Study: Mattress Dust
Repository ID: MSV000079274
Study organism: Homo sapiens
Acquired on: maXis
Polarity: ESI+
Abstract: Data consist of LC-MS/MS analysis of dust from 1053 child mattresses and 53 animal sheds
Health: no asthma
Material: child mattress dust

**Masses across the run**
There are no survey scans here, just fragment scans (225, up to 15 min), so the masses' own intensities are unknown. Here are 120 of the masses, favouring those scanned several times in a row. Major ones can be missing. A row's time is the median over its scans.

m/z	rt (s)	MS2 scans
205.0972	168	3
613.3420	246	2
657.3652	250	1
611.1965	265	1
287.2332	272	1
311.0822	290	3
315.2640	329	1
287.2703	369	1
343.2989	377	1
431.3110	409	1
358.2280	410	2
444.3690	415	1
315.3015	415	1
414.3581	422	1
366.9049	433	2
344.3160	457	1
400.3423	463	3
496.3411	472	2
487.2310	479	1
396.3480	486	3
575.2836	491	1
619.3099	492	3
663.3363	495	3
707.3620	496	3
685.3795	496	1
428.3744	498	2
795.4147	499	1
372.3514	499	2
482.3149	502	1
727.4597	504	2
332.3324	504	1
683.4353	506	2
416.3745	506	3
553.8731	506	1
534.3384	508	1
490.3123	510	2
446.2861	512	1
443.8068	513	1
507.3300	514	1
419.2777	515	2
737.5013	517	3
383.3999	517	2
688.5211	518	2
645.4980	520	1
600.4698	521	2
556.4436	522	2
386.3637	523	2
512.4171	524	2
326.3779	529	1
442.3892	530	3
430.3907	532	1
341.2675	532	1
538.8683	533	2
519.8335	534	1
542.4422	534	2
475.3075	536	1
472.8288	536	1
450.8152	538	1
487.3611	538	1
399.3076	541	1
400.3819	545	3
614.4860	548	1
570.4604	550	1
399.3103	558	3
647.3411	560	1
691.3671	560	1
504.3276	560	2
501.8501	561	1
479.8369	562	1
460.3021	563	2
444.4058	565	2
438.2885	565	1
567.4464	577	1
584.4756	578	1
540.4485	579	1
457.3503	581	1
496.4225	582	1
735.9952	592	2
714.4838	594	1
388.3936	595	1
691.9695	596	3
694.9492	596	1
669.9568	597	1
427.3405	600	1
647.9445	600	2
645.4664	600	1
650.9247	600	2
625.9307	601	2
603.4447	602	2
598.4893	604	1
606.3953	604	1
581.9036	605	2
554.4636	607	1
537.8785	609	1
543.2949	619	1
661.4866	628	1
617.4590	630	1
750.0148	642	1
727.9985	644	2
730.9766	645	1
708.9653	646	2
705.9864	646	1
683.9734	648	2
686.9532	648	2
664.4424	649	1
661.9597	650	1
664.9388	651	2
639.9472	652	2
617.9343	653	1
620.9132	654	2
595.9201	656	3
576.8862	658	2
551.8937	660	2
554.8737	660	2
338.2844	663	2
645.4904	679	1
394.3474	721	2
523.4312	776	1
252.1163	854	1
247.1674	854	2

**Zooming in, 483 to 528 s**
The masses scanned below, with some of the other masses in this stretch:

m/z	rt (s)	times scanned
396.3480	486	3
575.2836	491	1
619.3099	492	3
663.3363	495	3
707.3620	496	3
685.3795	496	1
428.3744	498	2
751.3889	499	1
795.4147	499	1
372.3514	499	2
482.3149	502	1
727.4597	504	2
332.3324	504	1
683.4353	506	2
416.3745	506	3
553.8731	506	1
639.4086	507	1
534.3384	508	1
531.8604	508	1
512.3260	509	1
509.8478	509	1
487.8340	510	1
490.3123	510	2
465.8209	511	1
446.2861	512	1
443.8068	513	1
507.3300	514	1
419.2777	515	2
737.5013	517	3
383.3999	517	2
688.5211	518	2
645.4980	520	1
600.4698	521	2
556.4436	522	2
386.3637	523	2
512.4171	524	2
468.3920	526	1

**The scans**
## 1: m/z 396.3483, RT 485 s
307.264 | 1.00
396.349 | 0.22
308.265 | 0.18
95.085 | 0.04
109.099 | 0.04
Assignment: Ion formula probably C24H46NO3+.
Possible structures for C24H46NO3 [M]+ (probability): CCCCCC=CCC=CCCCCCCCC(=O)OCC[N+](C)(C)CCO (in silico), p=16% | something else, p=84%
Assigned peaks: m/z 396.349 C24H46NO3+ (precursor) | m/z 307.264 C20H35O2+ loss of C4H11NO | m/z 109.099 C8H13+ | m/z 95.085 C7H11+

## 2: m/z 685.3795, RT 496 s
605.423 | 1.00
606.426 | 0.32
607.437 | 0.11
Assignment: C30H62NaO13S+; most likely C30H62O13S as [M+Na]+. No structure assigned.
Possible structures for C30H62O13S [M+Na]+ (probability): CCCCCCCCCCCCOCCOCCOCCOCCOCCOCCOCCOCCOCCOS(=O)(=O)O, p=48% | something else, p=52%
Assigned peaks: m/z 605.423 C30H62NaO10+ loss of SO3

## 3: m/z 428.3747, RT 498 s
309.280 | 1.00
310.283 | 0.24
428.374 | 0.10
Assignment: Tentatively CCCCCCCCC=CCCCCCCCC(=O)OCC[N+](C)(CCO)CCO or a related isomer (C25H50NO4, [M]+).
Assigned peaks: m/z 428.374 C25H50NO4+ (precursor) | m/z 309.280 C20H37O2+ loss of C5H13NO2

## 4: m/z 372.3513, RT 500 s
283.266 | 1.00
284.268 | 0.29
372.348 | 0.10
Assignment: Ion formula C22H46NO3+; adduct and structure open. Much of the strong signal is not assigned to this ion.

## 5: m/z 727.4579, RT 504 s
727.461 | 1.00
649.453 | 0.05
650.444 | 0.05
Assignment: Tentatively CCCCCCCCCc1ccc(OCCOCCOCCOCCOCCOCCOCCOCCOCCOCCOCCO)cc1 (C37H68O12, [M+Na]+). Another ion of the same compound would help confirm this.

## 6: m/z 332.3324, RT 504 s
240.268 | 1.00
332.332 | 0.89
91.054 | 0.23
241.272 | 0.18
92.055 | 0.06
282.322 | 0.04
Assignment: Tentatively Benzyl-dimethyl-tetradecylammonium, CCCCCCCCCCCCCC[N+](C)(C)Cc1ccccc1 or a related isomer (C23H42N, [M]+).
Possible structures (probability): Benzyl-dimethyl-tetradecylammonium, CCCCCCCCCCCCCC[N+](C)(C)Cc1ccccc1 as [M]+, p=36% | N-benzylhexadecan-1-amine, CCCCCCCCCCCCCCCCNCc1ccccc1 as [M+H]+, p=3% | something else, p=61%
Assigned peaks: m/z 332.332 C23H42N+ (precursor) | m/z 240.268 C16H34N+ loss of C7H8 | m/z 91.054 C7H7+

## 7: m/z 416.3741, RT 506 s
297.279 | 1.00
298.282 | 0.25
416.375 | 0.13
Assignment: Ion formula probably C24H50NO4+.
Possible structures for C24H50NO4 [M]+ (probability): CCCCCCCCCCCCCCCCC(=O)OCC[N+](C)(CCO)CCO (in silico), p=11% | something else, p=89%
Assigned peaks: m/z 416.375 C24H50NO4+ (precursor) | m/z 297.279 C19H37O2+ loss of C5H13NO2

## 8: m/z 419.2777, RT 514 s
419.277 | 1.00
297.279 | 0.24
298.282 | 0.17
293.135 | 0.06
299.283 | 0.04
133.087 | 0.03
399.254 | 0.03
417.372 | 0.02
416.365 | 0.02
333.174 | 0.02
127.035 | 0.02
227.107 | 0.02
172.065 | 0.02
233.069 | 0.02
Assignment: Ion formula probably C23H40NaO5+. Another ion of the same compound would help confirm this.
Assigned peaks: m/z 419.277 C23H40NaO5+ (precursor) | m/z 297.279 C19H37O2+ loss of C4H3NaO3 | m/z 293.135 C14H22NaO5+ loss of C9H18 | m/z 127.035 C4H8NaO3+

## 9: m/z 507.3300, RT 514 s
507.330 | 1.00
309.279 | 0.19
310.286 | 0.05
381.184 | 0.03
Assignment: Tentatively CCCCCCCC(=O)OC1CCC2(C)OC2C(O)C2=C(C)C(=O)OC2(OC)CC(C)=CCCC1C (C29H46O7, [M+H]+). A better scan would help confirm this.
Possible structures for C29H46O7 [M+H]+ (probability): CCCCCCCC(=O)OC1CCC2(C)OC2C(O)C2=C(C)C(=O)OC2(OC)CC(C)=CCCC1C, p=60% | something else, p=40%
Assigned peaks: m/z 507.330 C29H47O7+ (precursor) | m/z 309.279 C20H37O2+ loss of C9H10O5

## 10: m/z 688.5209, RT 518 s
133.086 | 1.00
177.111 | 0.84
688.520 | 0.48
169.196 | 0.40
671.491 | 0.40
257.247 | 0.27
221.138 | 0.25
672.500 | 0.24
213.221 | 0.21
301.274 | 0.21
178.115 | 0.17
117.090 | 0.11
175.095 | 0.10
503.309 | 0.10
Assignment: Tentatively CCCCCCCCCCCCOCCOCCOCCOCCOCCOCCOCCOCCOCCOCCOCCO or a related isomer (C34H70O12, [M+NH4]+).
Assigned peaks: m/z 688.520 C34H74NO12+ (precursor) | m/z 671.491 C34H71O12+ loss of NH3 | m/z 503.309 C22H47O12+ loss of C12H27N | m/z 301.274 C18H37O3+ | m/z 257.247 C16H33O2+ | m/z 221.138 C10H21O5+ | m/z 213.221 C14H29O+ | m/z 175.095 C8H15O4+ | m/z 169.196 C12H25+ | m/z 117.090 C6H13O2+

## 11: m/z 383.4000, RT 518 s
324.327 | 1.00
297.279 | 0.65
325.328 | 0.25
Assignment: Tentatively trimethyl-[3-(octadecanoylamino)propyl]azanium, CCCCCCCCCCCCCCCCCC(=O)NCCC[N+](C)(C)C or a related isomer (C24H51N2O, [M]+). Class: Fatty Acyls.
Possible structures for C24H51N2O [M]+ (probability): trimethyl-[3-(octadecanoylamino)propyl]azanium, CCCCCCCCCCCCCCCCCC(=O)NCCC[N+](C)(C)C, p=42% | trimethyl-[2-[methyl(octadecanoyl)amino]ethyl]azanium, CCCCCCCCCCCCCCCCCC(=O)N(C)CC[N+](C)(C)C, p=4% | something else, p=54%
Assigned peaks: m/z 324.327 C21H42NO+ loss of C3H9N

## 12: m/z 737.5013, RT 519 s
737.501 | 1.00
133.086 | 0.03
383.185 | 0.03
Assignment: Tentatively CCCCCCCCCCCCOCCOCCOCCOCCOCCOCCOCCOCCOCCOCCOCCOCCO or a related isomer (C36H74O13, [M+Na]+). A better scan would help confirm this.

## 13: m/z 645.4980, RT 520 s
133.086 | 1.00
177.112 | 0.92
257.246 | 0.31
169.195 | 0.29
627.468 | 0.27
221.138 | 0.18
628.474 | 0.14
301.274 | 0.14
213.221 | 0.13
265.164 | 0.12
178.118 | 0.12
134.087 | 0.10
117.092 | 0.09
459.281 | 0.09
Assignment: Candidate ion formulas, none certain: C34H69N4O5S+, score 0.25; C35H70N2O6P+, score 0.24; C35H69N2O8+, score 0.10. Neutral losses: NH3 to 628.474. By mass alone: 169.195 C12H25+.

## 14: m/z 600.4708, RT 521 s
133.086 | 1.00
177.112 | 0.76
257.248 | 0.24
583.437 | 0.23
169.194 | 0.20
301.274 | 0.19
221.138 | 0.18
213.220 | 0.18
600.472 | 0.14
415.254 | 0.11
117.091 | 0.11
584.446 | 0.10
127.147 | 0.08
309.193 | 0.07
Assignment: Tentatively Polidocanol, CCCCCCCCCCCCOCCOCCOCCOCCOCCOCCOCCOCCOCCO or a related isomer (C30H62O10, [M+NH4]+). Class: Organooxygen compounds.
Assigned peaks: m/z 600.472 C30H66NO10+ (precursor) | m/z 583.437 C30H63O10+ loss of NH3 | m/z 415.254 C18H39O10+ loss of C12H27N | m/z 301.274 C18H37O3+ | m/z 257.248 C16H33O2+ | m/z 221.138 C10H21O5+ | m/z 213.220 C14H29O+ | m/z 169.194 C12H25+ | m/z 127.147 C9H19+ | m/z 117.091 C6H13O2+

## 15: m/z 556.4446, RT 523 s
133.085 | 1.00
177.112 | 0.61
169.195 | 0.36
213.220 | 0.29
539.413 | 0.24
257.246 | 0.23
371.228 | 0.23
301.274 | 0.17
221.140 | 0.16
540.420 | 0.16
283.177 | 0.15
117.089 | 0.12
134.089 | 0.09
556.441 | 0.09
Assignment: Tentatively Octaethylene glycol monododecyl ether, CCCCCCCCCCCCOCCOCCOCCOCCOCCOCCOCCOCCO or a related isomer (C28H58O9, [M+NH4]+). Class: Organooxygen compounds.
Assigned peaks: m/z 556.441 C28H62NO9+ (precursor) | m/z 539.413 C28H59O9+ loss of NH3 | m/z 371.228 C16H35O9+ loss of C12H27N | m/z 301.274 C18H37O3+ | m/z 283.177 C12H27O7+ | m/z 257.246 C16H33O2+ | m/z 221.140 C10H21O5+ | m/z 213.220 C14H29O+ | m/z 169.195 C12H25+ | m/z 117.089 C6H13O2+

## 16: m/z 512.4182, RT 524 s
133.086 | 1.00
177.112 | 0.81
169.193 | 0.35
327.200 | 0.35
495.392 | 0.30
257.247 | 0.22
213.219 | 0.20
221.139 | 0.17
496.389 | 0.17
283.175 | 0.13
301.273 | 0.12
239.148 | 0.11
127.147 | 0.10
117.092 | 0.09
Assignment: Tentatively Dodecylheptaglycol, CCCCCCCCCCCCOCCOCCOCCOCCOCCOCCOCCO or a related isomer (C26H54O8, [M+NH4]+). Class: Organooxygen compounds.
Assigned peaks: m/z 496.389 C25H54NO8+ loss of CH4 | m/z 495.392 C26H55O8+ loss of NH3 | m/z 327.200 C14H31O8+ loss of C12H27N | m/z 283.175 C12H27O7+ | m/z 257.247 C16H33O2+ | m/z 239.148 C10H23O6+ | m/z 221.139 C10H21O5+ | m/z 213.219 C14H29O+ | m/z 169.193 C12H25+ | m/z 127.147 C9H19+ | m/z 117.092 C6H13O2+

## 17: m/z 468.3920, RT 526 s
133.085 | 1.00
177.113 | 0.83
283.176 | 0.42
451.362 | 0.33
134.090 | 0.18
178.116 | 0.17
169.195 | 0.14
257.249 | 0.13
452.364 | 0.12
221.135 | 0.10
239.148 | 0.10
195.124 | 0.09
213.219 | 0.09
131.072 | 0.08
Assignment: Tentatively Hexaethylene glycol monododecyl ether, CCCCCCCCCCCCOCCOCCOCCOCCOCCOCCO or a related isomer (C24H50O7, [M+NH4]+). Class: Organooxygen compounds.
Assigned peaks: m/z 451.362 C24H51O7+ loss of NH3 | m/z 283.176 C12H27O7+ loss of C12H27N | m/z 257.249 C16H33O2+ | m/z 239.148 C10H23O6+ | m/z 213.219 C14H29O+ | m/z 195.124 C8H19O5+ | m/z 169.195 C12H25+

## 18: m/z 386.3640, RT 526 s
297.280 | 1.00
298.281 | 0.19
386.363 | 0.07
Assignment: Ion formula C23H48NO3+; adduct and structure open. Class: Fatty Acyls.
Assigned peaks: m/z 386.363 C23H48NO3+ (precursor) | m/z 297.280 C19H37O2+ loss of C4H11NO

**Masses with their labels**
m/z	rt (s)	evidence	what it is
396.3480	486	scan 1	tentatively C24H46NO3+
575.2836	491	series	likely an ethoxylated polymer, in a series with steps of C2H4O
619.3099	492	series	likely an ethoxylated polymer, in a series with steps of C2H4O
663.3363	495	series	likely an ethoxylated polymer, in a series with steps of C2H4O
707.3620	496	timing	probably [M+2Na-H]+ of the molecule that gives 685.3795 (C30H62O13S)
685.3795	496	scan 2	probably C30H62O13S [M+Na]+
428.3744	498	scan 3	tentatively CCCCCCCCC=CCCCCCCCC(=O)OCC[N+](C)(CCO)CCO or an isomer, C25H50NO4 [M]+, usually a lab contaminant
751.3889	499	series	likely an ethoxylated polymer, in a series with steps of C2H4O
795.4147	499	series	likely an ethoxylated polymer, in a series with steps of C2H4O
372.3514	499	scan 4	probably C22H46NO3+ (the spectrum may be mixed)
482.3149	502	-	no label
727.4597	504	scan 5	tentatively CCCCCCCCCc1ccc(OCCOCCOCCOCCOCCOCCOCCOCCOCCOCCOCCO)cc1, C37H68O12 [M+Na]+, usually a lab contaminant
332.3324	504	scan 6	tentatively Benzyl-dimethyl-tetradecylammonium or an isomer, C23H42N [M]+, usually a lab contaminant
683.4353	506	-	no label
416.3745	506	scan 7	tentatively C24H50NO4+
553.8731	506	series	likely an ethoxylated polymer, in a series with steps of C2H4O
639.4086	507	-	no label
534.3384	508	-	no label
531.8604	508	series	likely an ethoxylated polymer, in a series with steps of C2H4O
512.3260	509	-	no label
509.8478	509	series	likely an ethoxylated polymer, in a series with steps of C2H4O
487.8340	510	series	likely an ethoxylated polymer, in a series with steps of C2H4O
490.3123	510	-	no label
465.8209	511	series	likely an ethoxylated polymer, in a series with steps of C2H4O
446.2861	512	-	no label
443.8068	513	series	likely an ethoxylated polymer, in a series with steps of C2H4O
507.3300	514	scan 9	tentatively CCCCCCCC(=O)OC1CCC2(C)OC2C(O)C2=C(C)C(=O)OC2(OC)CC(C)=CCCC1C, C29H46O7 [M+H]+
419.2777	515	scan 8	tentatively C23H40NaO5+
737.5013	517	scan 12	tentatively CCCCCCCCCCCCOCCOCCOCCOCCOCCOCCOCCOCCOCCOCCOCCOCCO or an isomer, C36H74O13 [M+Na]+, usually a lab contaminant
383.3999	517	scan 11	tentatively trimethyl-[3-(octadecanoylamino)propyl]azanium or an isomer, C24H51N2O [M]+
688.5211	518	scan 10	tentatively CCCCCCCCCCCCOCCOCCOCCOCCOCCOCCOCCOCCOCCOCCOCCO or an isomer, C34H70O12 [M+NH4]+, usually a lab contaminant
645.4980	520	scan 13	no label
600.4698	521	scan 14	tentatively Polidocanol or an isomer, C30H62O10 [M+NH4]+, usually a lab contaminant
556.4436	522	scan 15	tentatively Octaethylene glycol monododecyl ether or an isomer, C28H58O9 [M+NH4]+, usually a lab contaminant
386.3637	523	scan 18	C23H48NO3+
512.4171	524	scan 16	tentatively Dodecylheptaglycol or an isomer, C26H54O8 [M+NH4]+, usually a lab contaminant
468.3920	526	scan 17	tentatively Hexaethylene glycol monododecyl ether or an isomer, C24H50O7 [M+NH4]+, usually a lab contaminant

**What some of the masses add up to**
- At 496 s, 2 masses probably come from one molecule, C30H62O13S: 685.3795 [M+Na]+ and 707.3620 [M+2Na-H]+.